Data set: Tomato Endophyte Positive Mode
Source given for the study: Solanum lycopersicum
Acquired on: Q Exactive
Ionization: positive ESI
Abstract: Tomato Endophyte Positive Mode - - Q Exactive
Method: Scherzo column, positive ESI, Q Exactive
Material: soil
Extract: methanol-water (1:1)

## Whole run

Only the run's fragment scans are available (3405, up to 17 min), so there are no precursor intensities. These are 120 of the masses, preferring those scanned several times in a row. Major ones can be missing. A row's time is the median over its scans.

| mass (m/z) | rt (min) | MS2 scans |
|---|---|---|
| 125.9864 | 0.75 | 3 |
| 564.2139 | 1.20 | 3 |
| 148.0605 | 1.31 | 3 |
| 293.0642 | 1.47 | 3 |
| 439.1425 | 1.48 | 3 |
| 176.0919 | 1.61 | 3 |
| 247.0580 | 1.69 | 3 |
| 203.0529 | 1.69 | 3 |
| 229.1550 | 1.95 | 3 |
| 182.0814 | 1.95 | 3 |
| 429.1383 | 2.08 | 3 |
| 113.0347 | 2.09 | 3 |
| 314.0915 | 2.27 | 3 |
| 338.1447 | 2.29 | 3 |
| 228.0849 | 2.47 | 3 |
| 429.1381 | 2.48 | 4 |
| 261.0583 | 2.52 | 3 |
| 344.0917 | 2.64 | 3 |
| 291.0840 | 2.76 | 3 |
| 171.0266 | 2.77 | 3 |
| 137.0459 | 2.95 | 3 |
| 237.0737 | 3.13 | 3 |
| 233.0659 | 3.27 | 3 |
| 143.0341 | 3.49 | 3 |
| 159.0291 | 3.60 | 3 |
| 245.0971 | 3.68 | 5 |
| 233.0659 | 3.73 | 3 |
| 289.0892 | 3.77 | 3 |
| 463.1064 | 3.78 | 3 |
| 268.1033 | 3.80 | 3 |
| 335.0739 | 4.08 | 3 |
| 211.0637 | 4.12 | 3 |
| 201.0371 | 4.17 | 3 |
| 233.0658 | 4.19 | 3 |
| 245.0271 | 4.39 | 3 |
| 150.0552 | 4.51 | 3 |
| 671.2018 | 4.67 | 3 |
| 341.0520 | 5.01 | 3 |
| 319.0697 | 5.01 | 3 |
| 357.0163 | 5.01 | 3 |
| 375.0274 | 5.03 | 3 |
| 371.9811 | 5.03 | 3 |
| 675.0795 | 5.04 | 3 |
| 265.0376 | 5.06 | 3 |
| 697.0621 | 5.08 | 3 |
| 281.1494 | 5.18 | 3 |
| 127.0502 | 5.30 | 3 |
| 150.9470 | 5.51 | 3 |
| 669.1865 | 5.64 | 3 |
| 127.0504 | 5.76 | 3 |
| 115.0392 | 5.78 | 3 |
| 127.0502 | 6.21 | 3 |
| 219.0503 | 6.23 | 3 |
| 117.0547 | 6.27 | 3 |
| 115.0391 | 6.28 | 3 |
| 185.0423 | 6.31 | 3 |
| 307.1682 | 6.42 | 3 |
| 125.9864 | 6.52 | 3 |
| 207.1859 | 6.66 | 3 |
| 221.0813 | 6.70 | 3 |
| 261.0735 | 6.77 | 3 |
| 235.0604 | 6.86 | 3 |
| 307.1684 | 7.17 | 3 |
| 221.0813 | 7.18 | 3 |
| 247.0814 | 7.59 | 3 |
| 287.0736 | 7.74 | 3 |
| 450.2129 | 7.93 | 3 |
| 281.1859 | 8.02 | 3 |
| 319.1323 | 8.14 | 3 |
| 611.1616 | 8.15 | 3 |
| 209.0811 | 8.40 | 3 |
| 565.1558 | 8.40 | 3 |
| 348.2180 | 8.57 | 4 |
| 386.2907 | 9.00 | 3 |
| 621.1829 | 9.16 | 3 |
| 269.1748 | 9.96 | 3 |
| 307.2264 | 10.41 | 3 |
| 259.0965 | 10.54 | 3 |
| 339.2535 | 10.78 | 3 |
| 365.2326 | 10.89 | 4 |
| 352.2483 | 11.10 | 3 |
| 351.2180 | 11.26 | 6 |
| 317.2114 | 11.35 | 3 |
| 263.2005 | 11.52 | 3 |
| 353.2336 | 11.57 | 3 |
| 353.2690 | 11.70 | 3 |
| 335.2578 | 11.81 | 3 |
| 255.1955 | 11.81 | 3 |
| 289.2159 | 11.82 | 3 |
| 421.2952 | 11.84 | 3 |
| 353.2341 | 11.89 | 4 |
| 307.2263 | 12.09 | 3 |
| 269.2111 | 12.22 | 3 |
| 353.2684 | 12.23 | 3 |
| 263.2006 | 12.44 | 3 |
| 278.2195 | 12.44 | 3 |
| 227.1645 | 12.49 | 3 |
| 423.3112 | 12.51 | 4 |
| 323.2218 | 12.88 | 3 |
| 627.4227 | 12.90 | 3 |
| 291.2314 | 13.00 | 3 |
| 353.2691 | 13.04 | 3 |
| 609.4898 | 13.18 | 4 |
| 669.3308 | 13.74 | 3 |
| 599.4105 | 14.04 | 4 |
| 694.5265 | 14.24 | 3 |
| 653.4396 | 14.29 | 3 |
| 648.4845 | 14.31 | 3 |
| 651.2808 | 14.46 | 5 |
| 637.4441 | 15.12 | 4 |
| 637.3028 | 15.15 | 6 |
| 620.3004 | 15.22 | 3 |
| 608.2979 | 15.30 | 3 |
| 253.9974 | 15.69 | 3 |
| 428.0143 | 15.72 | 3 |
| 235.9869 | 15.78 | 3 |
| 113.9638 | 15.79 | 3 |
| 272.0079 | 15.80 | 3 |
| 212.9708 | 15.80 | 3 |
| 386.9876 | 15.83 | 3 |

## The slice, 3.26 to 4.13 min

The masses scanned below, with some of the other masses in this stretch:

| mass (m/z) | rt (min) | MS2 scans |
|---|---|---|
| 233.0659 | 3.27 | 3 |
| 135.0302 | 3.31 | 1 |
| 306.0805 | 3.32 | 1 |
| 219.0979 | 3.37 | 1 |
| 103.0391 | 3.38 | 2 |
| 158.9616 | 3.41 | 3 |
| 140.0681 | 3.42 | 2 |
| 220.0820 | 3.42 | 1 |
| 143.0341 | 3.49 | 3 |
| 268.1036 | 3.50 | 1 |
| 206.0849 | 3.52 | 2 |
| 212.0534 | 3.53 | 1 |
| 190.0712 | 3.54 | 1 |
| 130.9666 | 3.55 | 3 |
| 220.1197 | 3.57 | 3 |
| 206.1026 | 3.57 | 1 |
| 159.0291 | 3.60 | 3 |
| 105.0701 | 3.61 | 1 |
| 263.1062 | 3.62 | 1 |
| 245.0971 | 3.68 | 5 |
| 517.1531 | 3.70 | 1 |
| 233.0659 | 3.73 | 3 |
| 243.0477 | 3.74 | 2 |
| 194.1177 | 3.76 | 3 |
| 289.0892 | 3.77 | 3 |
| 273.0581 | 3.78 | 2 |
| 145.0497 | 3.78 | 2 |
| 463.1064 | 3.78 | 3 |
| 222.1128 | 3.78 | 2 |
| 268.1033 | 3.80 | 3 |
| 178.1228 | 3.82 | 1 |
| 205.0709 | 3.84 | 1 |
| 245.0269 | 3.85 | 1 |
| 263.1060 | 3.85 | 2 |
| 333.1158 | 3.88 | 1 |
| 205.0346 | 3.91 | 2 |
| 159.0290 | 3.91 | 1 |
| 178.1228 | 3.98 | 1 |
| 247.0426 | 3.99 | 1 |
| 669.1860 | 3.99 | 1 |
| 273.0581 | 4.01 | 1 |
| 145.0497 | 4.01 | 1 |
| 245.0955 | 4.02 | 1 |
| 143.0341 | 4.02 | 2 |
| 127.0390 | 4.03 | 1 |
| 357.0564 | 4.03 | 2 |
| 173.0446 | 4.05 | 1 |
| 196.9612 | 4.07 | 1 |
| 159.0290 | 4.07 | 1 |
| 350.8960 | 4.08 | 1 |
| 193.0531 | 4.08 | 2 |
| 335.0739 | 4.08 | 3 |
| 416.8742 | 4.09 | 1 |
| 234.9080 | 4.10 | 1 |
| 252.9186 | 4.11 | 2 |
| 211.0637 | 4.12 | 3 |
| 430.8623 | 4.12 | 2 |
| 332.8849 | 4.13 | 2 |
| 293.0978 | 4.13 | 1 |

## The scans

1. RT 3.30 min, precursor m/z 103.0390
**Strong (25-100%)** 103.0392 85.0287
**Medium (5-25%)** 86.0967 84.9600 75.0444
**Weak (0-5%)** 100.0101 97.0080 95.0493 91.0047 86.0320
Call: Losses from the precursor: H2O to 85.0287, CO to 75.0444. By mass alone: 85.0287 C4H5O2+, 75.0444 C3H7O2+. Formula: undetermined. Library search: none.

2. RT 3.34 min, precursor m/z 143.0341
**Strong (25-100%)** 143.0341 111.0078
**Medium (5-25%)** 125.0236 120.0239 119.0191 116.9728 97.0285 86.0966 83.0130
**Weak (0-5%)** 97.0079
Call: Ion C6H7O4+, likely [M+H]+ of C6H6O4; structure open.
Assigned peaks: m/z 143.0341 precursor; m/z 125.0236 C6H5O3+; m/z 111.0078 C5H3O3+; m/z 97.0285 C5H5O2+; m/z 83.0130 C4H3O2+

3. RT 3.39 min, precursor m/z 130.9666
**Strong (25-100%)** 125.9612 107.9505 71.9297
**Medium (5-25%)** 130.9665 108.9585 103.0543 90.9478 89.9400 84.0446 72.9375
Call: Likely inorganic or metal-containing ion.

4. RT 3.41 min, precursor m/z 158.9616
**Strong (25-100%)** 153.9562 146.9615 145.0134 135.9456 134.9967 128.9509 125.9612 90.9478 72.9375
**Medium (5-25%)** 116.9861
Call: Likely salt cluster ion.

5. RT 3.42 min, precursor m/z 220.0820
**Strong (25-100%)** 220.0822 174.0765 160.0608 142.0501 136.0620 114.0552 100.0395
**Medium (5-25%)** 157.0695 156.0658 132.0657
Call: [M+H]+ of C8H13NO6; best candidate, uncertain: 2-(1-carboxyethylamino)pentanedioic acid, CC(NC(CCC(=O)O)C(=O)O)C(=O)O. Likely class: Carboxylic acids and derivatives.
Possible structures for C8H13NO6 [M+H]+ (probability): 2-(1-carboxyethylamino)pentanedioic acid, CC(NC(CCC(=O)O)C(=O)O)C(=O)O 52%; 2-(2-carboxyethylamino)pentanedioic acid, O=C(O)CCNC(CCC(=O)O)C(=O)O 18%; 2-(1-carboxypropan-2-ylamino)butanedioic acid, CC(CC(=O)O)NC(CC(=O)O)C(=O)O 3%; other 27%
Assigned peaks: m/z 220.0822 precursor; m/z 174.0765 C7H12NO4+; m/z 160.0608 C6H10NO4+; m/z 156.0658 C7H10NO3+; m/z 142.0501 C6H8NO3+; m/z 132.0657 C5H10NO3+; m/z 114.0552 C5H8NO2+; m/z 100.0395 C4H6NO2+

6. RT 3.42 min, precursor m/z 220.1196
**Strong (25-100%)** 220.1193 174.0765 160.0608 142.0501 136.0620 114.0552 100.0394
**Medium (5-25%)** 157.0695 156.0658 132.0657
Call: Ion formula C10H14N5O+; adduct and structure open. A better scan would help confirm this.

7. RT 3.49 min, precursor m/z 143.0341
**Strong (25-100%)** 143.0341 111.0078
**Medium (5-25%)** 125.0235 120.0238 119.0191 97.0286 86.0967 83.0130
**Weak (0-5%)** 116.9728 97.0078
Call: Ion C6H7O4+, likely [M+H]+ of C6H6O4; structure open.
Assigned peaks: m/z 143.0341 precursor; m/z 125.0235 C6H5O3+; m/z 111.0078 C5H3O3+; m/z 97.0286 C5H5O2+; m/z 83.0130 C4H3O2+

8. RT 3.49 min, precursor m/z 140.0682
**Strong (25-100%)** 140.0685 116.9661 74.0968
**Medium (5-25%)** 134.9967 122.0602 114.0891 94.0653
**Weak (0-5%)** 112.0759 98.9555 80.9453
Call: Likely inorganic or metal-containing ion. A better scan would help confirm this.

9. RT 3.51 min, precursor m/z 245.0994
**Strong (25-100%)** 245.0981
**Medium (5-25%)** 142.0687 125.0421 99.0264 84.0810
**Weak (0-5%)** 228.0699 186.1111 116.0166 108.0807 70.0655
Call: By mass alone: 108.0807 C7H10N+, 84.0810 C5H10N+, 70.0655 C4H8N+. Formula: undetermined. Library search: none.

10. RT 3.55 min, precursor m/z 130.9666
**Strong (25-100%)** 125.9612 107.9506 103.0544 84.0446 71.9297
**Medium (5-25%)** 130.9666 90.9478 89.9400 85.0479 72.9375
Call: Reads as iron adduct ion (FeC2H5NO2+).

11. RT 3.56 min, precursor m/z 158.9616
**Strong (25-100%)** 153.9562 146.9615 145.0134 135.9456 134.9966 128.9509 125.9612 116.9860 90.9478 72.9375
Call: Likely salt cluster ion. A better scan would help confirm this.

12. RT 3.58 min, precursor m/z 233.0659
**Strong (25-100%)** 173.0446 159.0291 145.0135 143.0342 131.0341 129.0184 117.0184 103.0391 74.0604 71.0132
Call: Ion C9H13O7+, likely [M+H]+ of C9H12O7; structure open.
Assigned peaks: m/z 173.0446 C7H9O5+; m/z 159.0291 C6H7O5+; m/z 145.0135 C5H5O5+; m/z 143.0342 C6H7O4+; m/z 131.0341 C5H7O4+; m/z 129.0184 C5H5O4+; m/z 117.0184 C4H5O4+; m/z 103.0391 C4H7O3+; m/z 71.0132 C3H3O2+

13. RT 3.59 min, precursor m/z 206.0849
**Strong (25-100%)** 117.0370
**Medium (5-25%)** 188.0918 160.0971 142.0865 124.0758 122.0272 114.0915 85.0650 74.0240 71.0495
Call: Ion C8H16NO3S+, likely [M+H]+ of C8H15NO3S; structure open.
Possible structures for C8H15NO3S [M+H]+ (probability): CCC(=O)CCSCC(N)C(=O)O (in silico) 20%; other 80%
Assigned peaks: m/z 160.0971 C7H14NO3+; m/z 142.0865 C7H12NO2+; m/z 124.0758 C7H10NO+; m/z 122.0272 C3H8NO2S+; m/z 117.0370 C5H9OS+; m/z 114.0915 C6H12NO+; m/z 85.0650 C5H9O+; m/z 74.0240 C2H4NO2+; m/z 71.0495 C4H7O+

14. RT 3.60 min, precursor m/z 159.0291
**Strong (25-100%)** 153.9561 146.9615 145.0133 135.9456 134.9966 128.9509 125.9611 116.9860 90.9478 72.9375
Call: Ion formula probably C6H7O5+. Some main peaks are unassigned, so the spectrum may be mixed.

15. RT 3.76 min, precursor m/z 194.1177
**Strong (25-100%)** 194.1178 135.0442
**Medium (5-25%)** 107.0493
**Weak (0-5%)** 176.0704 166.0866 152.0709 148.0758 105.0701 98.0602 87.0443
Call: Ion formula C11H16NO2+; adduct and structure open.
Assigned peaks: m/z 194.1178 precursor; m/z 166.0866 C9H12NO2+; m/z 148.0758 C9H10NO+; m/z 135.0442 C8H7O2+; m/z 107.0493 C7H7O+

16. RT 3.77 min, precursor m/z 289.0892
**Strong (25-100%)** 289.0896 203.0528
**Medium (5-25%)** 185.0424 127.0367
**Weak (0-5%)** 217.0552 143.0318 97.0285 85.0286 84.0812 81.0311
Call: Ion C10H18NaO8+, likely [M+Na]+ of C10H18O8; structure open.
Possible structures for C10H18O8 [M+Na]+ (probability): CC(C)(OC1OC(CO)C(O)C(O)C1O)C(=O)O 46%; CC(C)(O)C(=O)OC1OC(CO)C(O)C(O)C1O (in silico) 4%; other 50%
Assigned peaks: m/z 289.0896 precursor; m/z 203.0528 C6H12NaO6+; m/z 185.0424 C6H10NaO5+; m/z 127.0367 C4H8NaO3+; m/z 85.0286 C4H5O2+; m/z 81.0311 C3H6NaO+

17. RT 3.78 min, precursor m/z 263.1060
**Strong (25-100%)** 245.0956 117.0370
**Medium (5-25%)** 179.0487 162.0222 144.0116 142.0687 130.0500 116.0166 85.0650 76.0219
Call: Ion C10H19N2O4S+, likely [M+H]+ of C10H18N2O4S; structure open.
Assigned peaks: m/z 245.0956 C10H17N2O3S+; m/z 179.0487 C5H11N2O3S+; m/z 162.0222 C5H8NO3S+; m/z 144.0116 C5H6NO2S+; m/z 142.0687 C7H12NS+; m/z 130.0500 C5H8NO3+; m/z 117.0370 C5H9OS+; m/z 116.0166 C4H6NOS+; m/z 85.0650 C5H9O+; m/z 76.0219 C2H6NS+

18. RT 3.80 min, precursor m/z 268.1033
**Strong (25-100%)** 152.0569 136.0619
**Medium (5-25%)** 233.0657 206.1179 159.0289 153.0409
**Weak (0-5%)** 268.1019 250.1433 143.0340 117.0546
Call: Ion C10H14N5O4+, likely [M+H]+ of C10H13N5O4; structure open.
Possible structures for C10H13N5O4 [M+H]+ (probability): 2'-Deoxyguanosine, N=c1nc(O)c2ncn(C3CC(O)C(CO)O3)c2[nH]1 10%; Nc1nc(=O)c2ncn(C3OC(CO)CC3O)c2[nH]1 4%; other 86%
Assigned peaks: m/z 268.1019 precursor; m/z 153.0409 C5H5N4O2+; m/z 152.0569 C5H6N5O+; m/z 143.0340 C6H7O4+; m/z 136.0619 C5H6N5+

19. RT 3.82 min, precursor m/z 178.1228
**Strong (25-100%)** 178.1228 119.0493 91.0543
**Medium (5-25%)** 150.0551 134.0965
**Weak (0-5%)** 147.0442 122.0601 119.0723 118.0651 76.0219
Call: Ion formula C11H16NO+; adduct and structure open.
Assigned peaks: m/z 178.1228 precursor; m/z 134.0965 C9H12N+; m/z 119.0493 C8H7O+; m/z 91.0543 C7H7+

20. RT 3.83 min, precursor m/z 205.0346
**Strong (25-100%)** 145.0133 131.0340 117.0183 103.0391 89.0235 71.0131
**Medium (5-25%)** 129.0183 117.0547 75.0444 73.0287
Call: Ion formula probably C7H9O7+.
Assigned peaks: m/z 145.0133 C5H5O5+; m/z 131.0340 C5H7O4+; m/z 129.0183 C5H5O4+; m/z 117.0547 C5H9O3+; m/z 117.0183 C4H5O4+; m/z 103.0391 C4H7O3+; m/z 89.0235 C3H5O3+; m/z 75.0444 C3H7O2+; m/z 73.0287 C3H5O2+; m/z 71.0131 C3H3O2+

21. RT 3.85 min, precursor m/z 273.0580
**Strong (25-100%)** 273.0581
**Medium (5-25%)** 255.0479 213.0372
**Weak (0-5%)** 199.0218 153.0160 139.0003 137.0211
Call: Ion C9H14NaO8+, likely [M+Na]+ of C9H14O8; structure open.
Possible structures for C9H14O8 [M+Na]+ (probability): O=C1OC(C(O)CO)C(OCC(O)CO)=C1O 11%; other 89%
Assigned peaks: m/z 273.0581 precursor; m/z 255.0479 C9H12NaO7+; m/z 213.0372 C7H10NaO6+; m/z 199.0218 C6H8NaO6+; m/z 153.0160 C5H6NaO4+; m/z 139.0003 C4H4NaO4+

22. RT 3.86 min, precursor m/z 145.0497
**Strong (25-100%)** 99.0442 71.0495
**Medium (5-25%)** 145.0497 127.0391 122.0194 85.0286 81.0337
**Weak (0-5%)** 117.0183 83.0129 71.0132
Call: Ion formula C6H9O4+; adduct and structure open.
Assigned peaks: m/z 145.0497 precursor; m/z 127.0391 C6H7O3+; m/z 117.0183 C4H5O4+; m/z 99.0442 C5H7O2+; m/z 85.0286 C4H5O2+; m/z 81.0337 C5H5O+; m/z 71.0495 C4H7O+; m/z 71.0132 C3H3O2+

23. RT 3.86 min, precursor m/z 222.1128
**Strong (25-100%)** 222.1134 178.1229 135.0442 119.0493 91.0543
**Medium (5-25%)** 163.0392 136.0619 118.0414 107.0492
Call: Ion formula C12H16NO3+; adduct and structure open.
Assigned peaks: m/z 222.1134 precursor; m/z 178.1229 C11H16NO+; m/z 163.0392 C9H7O3+; m/z 135.0442 C8H7O2+; m/z 119.0493 C8H7O+; m/z 118.0414 C8H6O+•; m/z 107.0492 C7H7O+; m/z 91.0543 C7H7+

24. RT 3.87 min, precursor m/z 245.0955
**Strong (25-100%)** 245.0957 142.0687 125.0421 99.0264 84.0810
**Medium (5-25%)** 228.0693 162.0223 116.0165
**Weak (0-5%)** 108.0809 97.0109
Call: Ion formula C10H17N2O3S+; adduct and structure open. Likely class: Carboxylic acids and derivatives.
Assigned peaks: m/z 245.0957 precursor; m/z 228.0693 C10H14NO3S+; m/z 162.0223 C5H8NO3S+; m/z 142.0687 C7H12NS+; m/z 125.0421 C7H9S+; m/z 116.0165 C4H6NOS+; m/z 108.0809 C7H10N+; m/z 99.0264 C5H7S+; m/z 97.0109 C5H5S+; m/z 84.0810 C5H10N+

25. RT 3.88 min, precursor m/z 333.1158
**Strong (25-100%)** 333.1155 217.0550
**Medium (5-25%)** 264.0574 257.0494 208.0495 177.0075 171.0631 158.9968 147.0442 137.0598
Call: Ion C12H22NaO9+, likely [M+Na]+ of C12H22O9; structure open.
Assigned peaks: m/z 333.1155 precursor; m/z 217.0550 C5H13O9+; m/z 171.0631 C6H12NaO4+; m/z 147.0442 C9H7O2+; m/z 137.0598 C8H9O2+

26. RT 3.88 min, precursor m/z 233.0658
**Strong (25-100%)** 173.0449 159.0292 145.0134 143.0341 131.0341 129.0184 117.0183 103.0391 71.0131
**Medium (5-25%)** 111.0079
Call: Ion formula C9H13O7+; adduct and structure open.
Assigned peaks: m/z 173.0449 C7H9O5+; m/z 159.0292 C6H7O5+; m/z 145.0134 C5H5O5+; m/z 143.0341 C6H7O4+; m/z 131.0341 C5H7O4+; m/z 129.0184 C5H5O4+; m/z 117.0183 C4H5O4+; m/z 111.0079 C5H3O3+; m/z 103.0391 C4H7O3+; m/z 71.0131 C3H3O2+

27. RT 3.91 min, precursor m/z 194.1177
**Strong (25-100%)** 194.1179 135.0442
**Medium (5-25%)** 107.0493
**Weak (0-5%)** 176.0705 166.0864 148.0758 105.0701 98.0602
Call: Ion formula C11H16NO2+; adduct and structure open.
Assigned peaks: m/z 194.1179 precursor; m/z 148.0758 C9H10NO+; m/z 135.0442 C8H7O2+; m/z 107.0493 C7H7O+; m/z 105.0701 C8H9+

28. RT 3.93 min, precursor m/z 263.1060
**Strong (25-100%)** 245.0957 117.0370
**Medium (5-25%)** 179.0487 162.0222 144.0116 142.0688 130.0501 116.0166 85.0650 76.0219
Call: Ion C10H19N2O4S+, likely [M+H]+ of C10H18N2O4S; structure open.
Assigned peaks: m/z 245.0957 C10H17N2O3S+; m/z 179.0487 C5H11N2O3S+; m/z 162.0222 C5H8NO3S+; m/z 144.0116 C5H6NO2S+; m/z 142.0688 C7H12NS+; m/z 130.0501 C5H8NO3+; m/z 117.0370 C5H9OS+; m/z 116.0166 C4H6NOS+; m/z 85.0650 C5H9O+; m/z 76.0219 C2H6NS+

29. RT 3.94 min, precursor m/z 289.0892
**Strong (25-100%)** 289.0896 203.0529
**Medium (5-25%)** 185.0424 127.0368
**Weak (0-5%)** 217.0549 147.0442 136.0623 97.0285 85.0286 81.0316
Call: Ion C10H18NaO8+, likely [M+Na]+ of C10H18O8; structure open. Likely class: Organooxygen compounds.
Possible structures for C10H18O8 [M+Na]+ (probability): CC(C)(OC1OC(CO)C(O)C(O)C1O)C(=O)O 46%; CC(C)(O)C(=O)OC1OC(CO)C(O)C(O)C1O (in silico) 4%; other 50%
Assigned peaks: m/z 289.0896 precursor; m/z 203.0529 C6H12NaO6+; m/z 185.0424 C6H10NaO5+; m/z 147.0442 C9H7O2+; m/z 127.0368 C4H8NaO3+; m/z 97.0285 C5H5O2+; m/z 85.0286 C4H5O2+; m/z 81.0316 C3H6NaO+

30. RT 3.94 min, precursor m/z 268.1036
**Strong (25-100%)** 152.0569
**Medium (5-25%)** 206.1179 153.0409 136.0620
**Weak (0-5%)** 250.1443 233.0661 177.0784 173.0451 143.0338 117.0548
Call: Ion C10H14N5O4+, likely [M+H]+ of C10H13N5O4; structure open.
Possible structures for C10H13N5O4 [M+H]+ (probability): 2'-Deoxyguanosine, N=c1nc(O)c2ncn(C3CC(O)C(CO)O3)c2[nH]1 10%; Nc1nc(=O)c2ncn(C3OC(CO)CC3O)c2[nH]1 4%; other 86%
Assigned peaks: m/z 153.0409 C5H5N4O2+; m/z 152.0569 C5H6N5O+; m/z 136.0620 C5H6N5+; m/z 117.0548 C5H9O3+

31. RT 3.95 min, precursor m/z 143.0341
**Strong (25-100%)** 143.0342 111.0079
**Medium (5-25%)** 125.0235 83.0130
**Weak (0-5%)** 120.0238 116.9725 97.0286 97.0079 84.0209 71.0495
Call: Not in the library, but it fragments like 3,4-Dihydroxymandelic acid (O=C(O)C(O)c1ccc(O)c(O)c1) offset by -42.0106 = -C2H2O. 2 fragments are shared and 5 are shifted. That gives C6H6O4 ([M+H]+). The link is tentative.
Assigned peaks: m/z 143.0342 precursor; m/z 125.0235 C6H5O3+; m/z 111.0079 C5H3O3+; m/z 83.0130 C4H3O2+

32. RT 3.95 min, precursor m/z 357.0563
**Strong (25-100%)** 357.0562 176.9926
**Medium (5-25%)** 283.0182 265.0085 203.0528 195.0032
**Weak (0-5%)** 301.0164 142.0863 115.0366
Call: Ion C9H19NaO11P+, likely [M+Na]+ of C9H19O11P; structure open.
Possible structures for C9H19O11P [M+Na]+ (probability): Glycerylphosphoinositol, O=P(O)(OCC(O)CO)OC1C(O)C(O)C(O)C(O)C1O 40%; O=P(O)(OC(CO)CO)OC1C(O)C(O)C(O)C(O)C1O (in silico) 5%; O=P(O)(OCC(O)CO)OC1OC(CO)C(O)C(O)C1O 4%; other 51%
Assigned peaks: m/z 357.0562 precursor; m/z 283.0182 C6H13NaO9P+; m/z 265.0085 C6H11NaO8P+; m/z 203.0528 C6H12NaO6+; m/z 195.0032 C3H9NaO6P+; m/z 176.9926 C3H7NaO5P+; m/z 115.0366 C3H8NaO3+

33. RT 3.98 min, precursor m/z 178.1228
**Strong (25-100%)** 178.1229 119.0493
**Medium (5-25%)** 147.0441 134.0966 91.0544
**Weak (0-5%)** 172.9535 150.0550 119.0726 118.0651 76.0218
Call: Ion formula C11H16NO+; adduct and structure open.
Possible structures (probability): Phenmetrazine, CC1NCCOC1c1ccccc1 as [M+H]+ 34%; [(E)-2-(4-hydroxyphenyl)ethenyl]-trimethylazanium, C[N+](C)(C)C=Cc1ccc(O)cc1 as [M]+ 3%; other 63%
Assigned peaks: m/z 178.1229 precursor; m/z 134.0966 C9H12N+; m/z 119.0493 C8H7O+; m/z 118.0651 C8H8N+; m/z 91.0544 C7H7+

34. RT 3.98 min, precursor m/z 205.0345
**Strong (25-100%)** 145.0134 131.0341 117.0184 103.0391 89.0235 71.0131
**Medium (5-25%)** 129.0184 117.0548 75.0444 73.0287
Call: Ion formula probably C7H9O7+.
Assigned peaks: m/z 145.0134 C5H5O5+; m/z 131.0341 C5H7O4+; m/z 129.0184 C5H5O4+; m/z 117.0548 C5H9O3+; m/z 117.0184 C4H5O4+; m/z 103.0391 C4H7O3+; m/z 89.0235 C3H5O3+; m/z 75.0444 C3H7O2+; m/z 73.0287 C3H5O2+; m/z 71.0131 C3H3O2+

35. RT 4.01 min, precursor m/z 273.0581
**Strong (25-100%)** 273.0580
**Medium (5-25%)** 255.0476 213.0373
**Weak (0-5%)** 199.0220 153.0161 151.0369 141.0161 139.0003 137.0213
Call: Ion C9H14NaO8+, likely [M+Na]+ of C9H14O8; structure open.
Possible structures for C9H14O8 [M+Na]+ (probability): O=C1OC(C(O)CO)C(OCC(O)CO)=C1O 11%; other 89%
Assigned peaks: m/z 273.0580 precursor; m/z 255.0476 C9H12NaO7+; m/z 213.0373 C7H10NaO6+; m/z 199.0220 C6H8NaO6+; m/z 153.0161 C5H6NaO4+; m/z 139.0003 C4H4NaO4+; m/z 137.0213 C5H6NaO3+

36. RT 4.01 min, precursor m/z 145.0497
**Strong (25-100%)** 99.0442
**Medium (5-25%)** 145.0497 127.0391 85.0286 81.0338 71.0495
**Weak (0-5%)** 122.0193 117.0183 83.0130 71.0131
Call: Ion formula C6H9O4+; adduct and structure open.
Assigned peaks: m/z 145.0497 precursor; m/z 127.0391 C6H7O3+; m/z 117.0183 C4H5O4+; m/z 99.0442 C5H7O2+; m/z 85.0286 C4H5O2+; m/z 81.0338 C5H5O+; m/z 71.0495 C4H7O+

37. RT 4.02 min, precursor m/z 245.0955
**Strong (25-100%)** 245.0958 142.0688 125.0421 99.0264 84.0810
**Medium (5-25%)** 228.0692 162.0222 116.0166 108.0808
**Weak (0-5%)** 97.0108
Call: Ion formula C10H17N2O3S+; adduct and structure open. Likely class: Carboxylic acids and derivatives.
Assigned peaks: m/z 245.0958 precursor; m/z 228.0692 C10H14NO3S+; m/z 162.0222 C5H8NO3S+; m/z 142.0688 C7H12NS+; m/z 125.0421 C7H9S+; m/z 116.0166 C4H6NOS+; m/z 108.0808 C7H10N+; m/z 99.0264 C5H7S+; m/z 97.0108 C5H5S+; m/z 84.0810 C5H10N+

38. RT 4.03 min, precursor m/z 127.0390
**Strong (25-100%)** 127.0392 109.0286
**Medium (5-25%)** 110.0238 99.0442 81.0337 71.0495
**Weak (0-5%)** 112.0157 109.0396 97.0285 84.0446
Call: Ion formula C6H7O3+; adduct and structure open.
Assigned peaks: m/z 127.0392 precursor; m/z 109.0286 C6H5O2+; m/z 99.0442 C5H7O2+; m/z 97.0285 C5H5O2+; m/z 81.0337 C5H5O+; m/z 71.0495 C4H7O+

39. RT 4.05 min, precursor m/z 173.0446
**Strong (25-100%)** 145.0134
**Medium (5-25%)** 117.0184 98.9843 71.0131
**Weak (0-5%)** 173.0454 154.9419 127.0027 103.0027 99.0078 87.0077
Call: Ion C7H9O5+, likely [M+H]+ of C7H8O5; structure open.
Assigned peaks: m/z 173.0454 precursor; m/z 145.0134 C5H5O5+; m/z 127.0027 C5H3O4+; m/z 117.0184 C4H5O4+; m/z 99.0078 C4H3O3+; m/z 71.0131 C3H3O2+

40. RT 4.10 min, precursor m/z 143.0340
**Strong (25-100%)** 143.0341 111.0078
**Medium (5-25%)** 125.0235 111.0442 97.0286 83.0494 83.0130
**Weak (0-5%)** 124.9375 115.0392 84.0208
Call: Ion formula C6H7O4+; adduct and structure open.
Assigned peaks: m/z 143.0341 precursor; m/z 125.0235 C6H5O3+; m/z 111.0078 C5H3O3+; m/z 97.0286 C5H5O2+; m/z 83.0130 C4H3O2+

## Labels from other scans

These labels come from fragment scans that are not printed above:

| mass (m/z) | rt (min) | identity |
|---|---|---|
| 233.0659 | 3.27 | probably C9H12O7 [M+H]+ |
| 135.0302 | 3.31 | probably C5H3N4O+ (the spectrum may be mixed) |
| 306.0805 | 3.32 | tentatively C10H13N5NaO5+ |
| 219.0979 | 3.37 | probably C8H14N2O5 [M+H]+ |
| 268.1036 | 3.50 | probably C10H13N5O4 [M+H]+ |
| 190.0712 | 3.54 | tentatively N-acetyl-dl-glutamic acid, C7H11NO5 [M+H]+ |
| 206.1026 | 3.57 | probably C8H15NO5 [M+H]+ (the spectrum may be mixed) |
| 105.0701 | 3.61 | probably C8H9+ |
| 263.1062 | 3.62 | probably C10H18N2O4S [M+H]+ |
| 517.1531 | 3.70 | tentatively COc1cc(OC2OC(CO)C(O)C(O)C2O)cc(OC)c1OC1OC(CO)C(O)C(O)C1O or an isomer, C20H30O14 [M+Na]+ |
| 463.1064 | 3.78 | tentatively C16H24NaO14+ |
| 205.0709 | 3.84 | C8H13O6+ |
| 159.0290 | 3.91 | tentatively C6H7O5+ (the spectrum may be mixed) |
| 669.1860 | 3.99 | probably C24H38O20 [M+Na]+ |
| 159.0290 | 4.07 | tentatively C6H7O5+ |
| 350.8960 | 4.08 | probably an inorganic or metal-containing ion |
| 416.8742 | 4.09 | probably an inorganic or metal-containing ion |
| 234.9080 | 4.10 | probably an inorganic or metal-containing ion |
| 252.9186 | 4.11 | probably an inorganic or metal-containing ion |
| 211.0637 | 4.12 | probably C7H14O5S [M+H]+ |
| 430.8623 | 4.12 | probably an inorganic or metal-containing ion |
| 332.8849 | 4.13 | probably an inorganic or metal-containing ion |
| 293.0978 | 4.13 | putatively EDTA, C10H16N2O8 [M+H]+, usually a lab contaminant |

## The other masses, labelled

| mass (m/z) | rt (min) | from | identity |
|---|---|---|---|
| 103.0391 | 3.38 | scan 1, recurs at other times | not assigned (perhaps background, or a peak's tail) |
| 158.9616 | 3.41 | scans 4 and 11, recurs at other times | probably a salt cluster ion (perhaps background, or a peak's tail) |
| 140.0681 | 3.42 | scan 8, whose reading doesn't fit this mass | not assigned |
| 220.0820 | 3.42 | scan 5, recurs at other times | tentatively 2-(1-carboxyethylamino)pentanedioic acid, C8H13NO6 [M+H]+ (perhaps background, or a peak's tail) |
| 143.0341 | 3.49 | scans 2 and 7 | probably C6H6O4 [M+H]+ |
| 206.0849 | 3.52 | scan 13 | probably C8H15NO3S [M+H]+ |
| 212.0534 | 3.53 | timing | probably [M+Na]+ of the molecule that gives 190.0712 (tentatively N-acetyl-dl-glutamic acid) |
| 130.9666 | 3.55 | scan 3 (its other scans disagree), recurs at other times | probably an inorganic or metal-containing ion (perhaps background, or a peak's tail) |
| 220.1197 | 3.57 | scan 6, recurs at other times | probably C10H14N5O+ (perhaps background, or a peak's tail) |
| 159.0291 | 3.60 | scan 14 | tentatively C6H7O5+ (the spectrum may be mixed) |
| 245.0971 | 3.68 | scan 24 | C10H17N2O3S+ |
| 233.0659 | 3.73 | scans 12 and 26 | probably C9H12O7 [M+H]+ |
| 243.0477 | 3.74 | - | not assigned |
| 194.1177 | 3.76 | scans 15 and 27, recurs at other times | C11H16NO2+ (perhaps background, or a peak's tail) |
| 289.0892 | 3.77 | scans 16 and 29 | probably C10H18O8 [M+Na]+ |
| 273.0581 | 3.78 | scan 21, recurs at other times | probably C9H14O8 [M+Na]+ (perhaps background, or a peak's tail) |
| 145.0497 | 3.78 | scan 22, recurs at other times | C6H9O4+ (perhaps background, or a peak's tail) |
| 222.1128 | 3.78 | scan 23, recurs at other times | C12H16NO3+ (perhaps background, or a peak's tail) |
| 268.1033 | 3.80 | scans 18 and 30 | probably C10H13N5O4 [M+H]+ |
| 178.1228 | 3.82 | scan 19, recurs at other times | C11H16NO+ (perhaps background, or a peak's tail) |
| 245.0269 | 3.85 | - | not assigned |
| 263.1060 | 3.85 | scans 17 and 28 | probably C10H18N2O4S [M+H]+ |
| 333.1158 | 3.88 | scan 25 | probably C12H22O9 [M+Na]+ |
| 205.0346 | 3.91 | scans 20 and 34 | tentatively C7H9O7+ |
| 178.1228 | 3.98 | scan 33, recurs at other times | C11H16NO+ (perhaps background, or a peak's tail) |
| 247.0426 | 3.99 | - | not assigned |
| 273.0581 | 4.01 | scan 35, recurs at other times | probably C9H14O8 [M+Na]+ (perhaps background, or a peak's tail) |
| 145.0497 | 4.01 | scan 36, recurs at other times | C6H9O4+ (perhaps background, or a peak's tail) |
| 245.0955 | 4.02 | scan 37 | C10H17N2O3S+ |
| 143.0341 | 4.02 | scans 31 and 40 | probably C6H6O4 [M+H]+ |
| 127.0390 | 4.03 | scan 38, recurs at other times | C6H7O3+ (perhaps background, or a peak's tail) |
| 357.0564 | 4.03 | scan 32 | probably C9H19O11P [M+Na]+ |
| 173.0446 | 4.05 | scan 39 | probably C7H8O5 [M+H]+ |
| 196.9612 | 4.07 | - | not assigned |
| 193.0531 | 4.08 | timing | probably [M+H-H2O]+ of the molecule that gives 211.0637 (C7H14O5S) |
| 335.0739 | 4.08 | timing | probably [M+H]+ of the molecule that gives 357.0564 (C9H19O11P) |

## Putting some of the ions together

- At 3.54 min, 2 masses probably come from one molecule, tentatively N-acetyl-dl-glutamic acid (C7H11NO5): 190.0712 [M+H]+ and 212.0534 [M+Na]+.
- At 4.03 min, 2 masses probably come from one molecule, C9H19O11P: 357.0564 [M+Na]+ and 335.0739 [M+H]+.
- At 4.12 min, 2 masses probably come from one molecule, C7H14O5S: 211.0637 [M+H]+ and 193.0531 [M+H-H2O]+.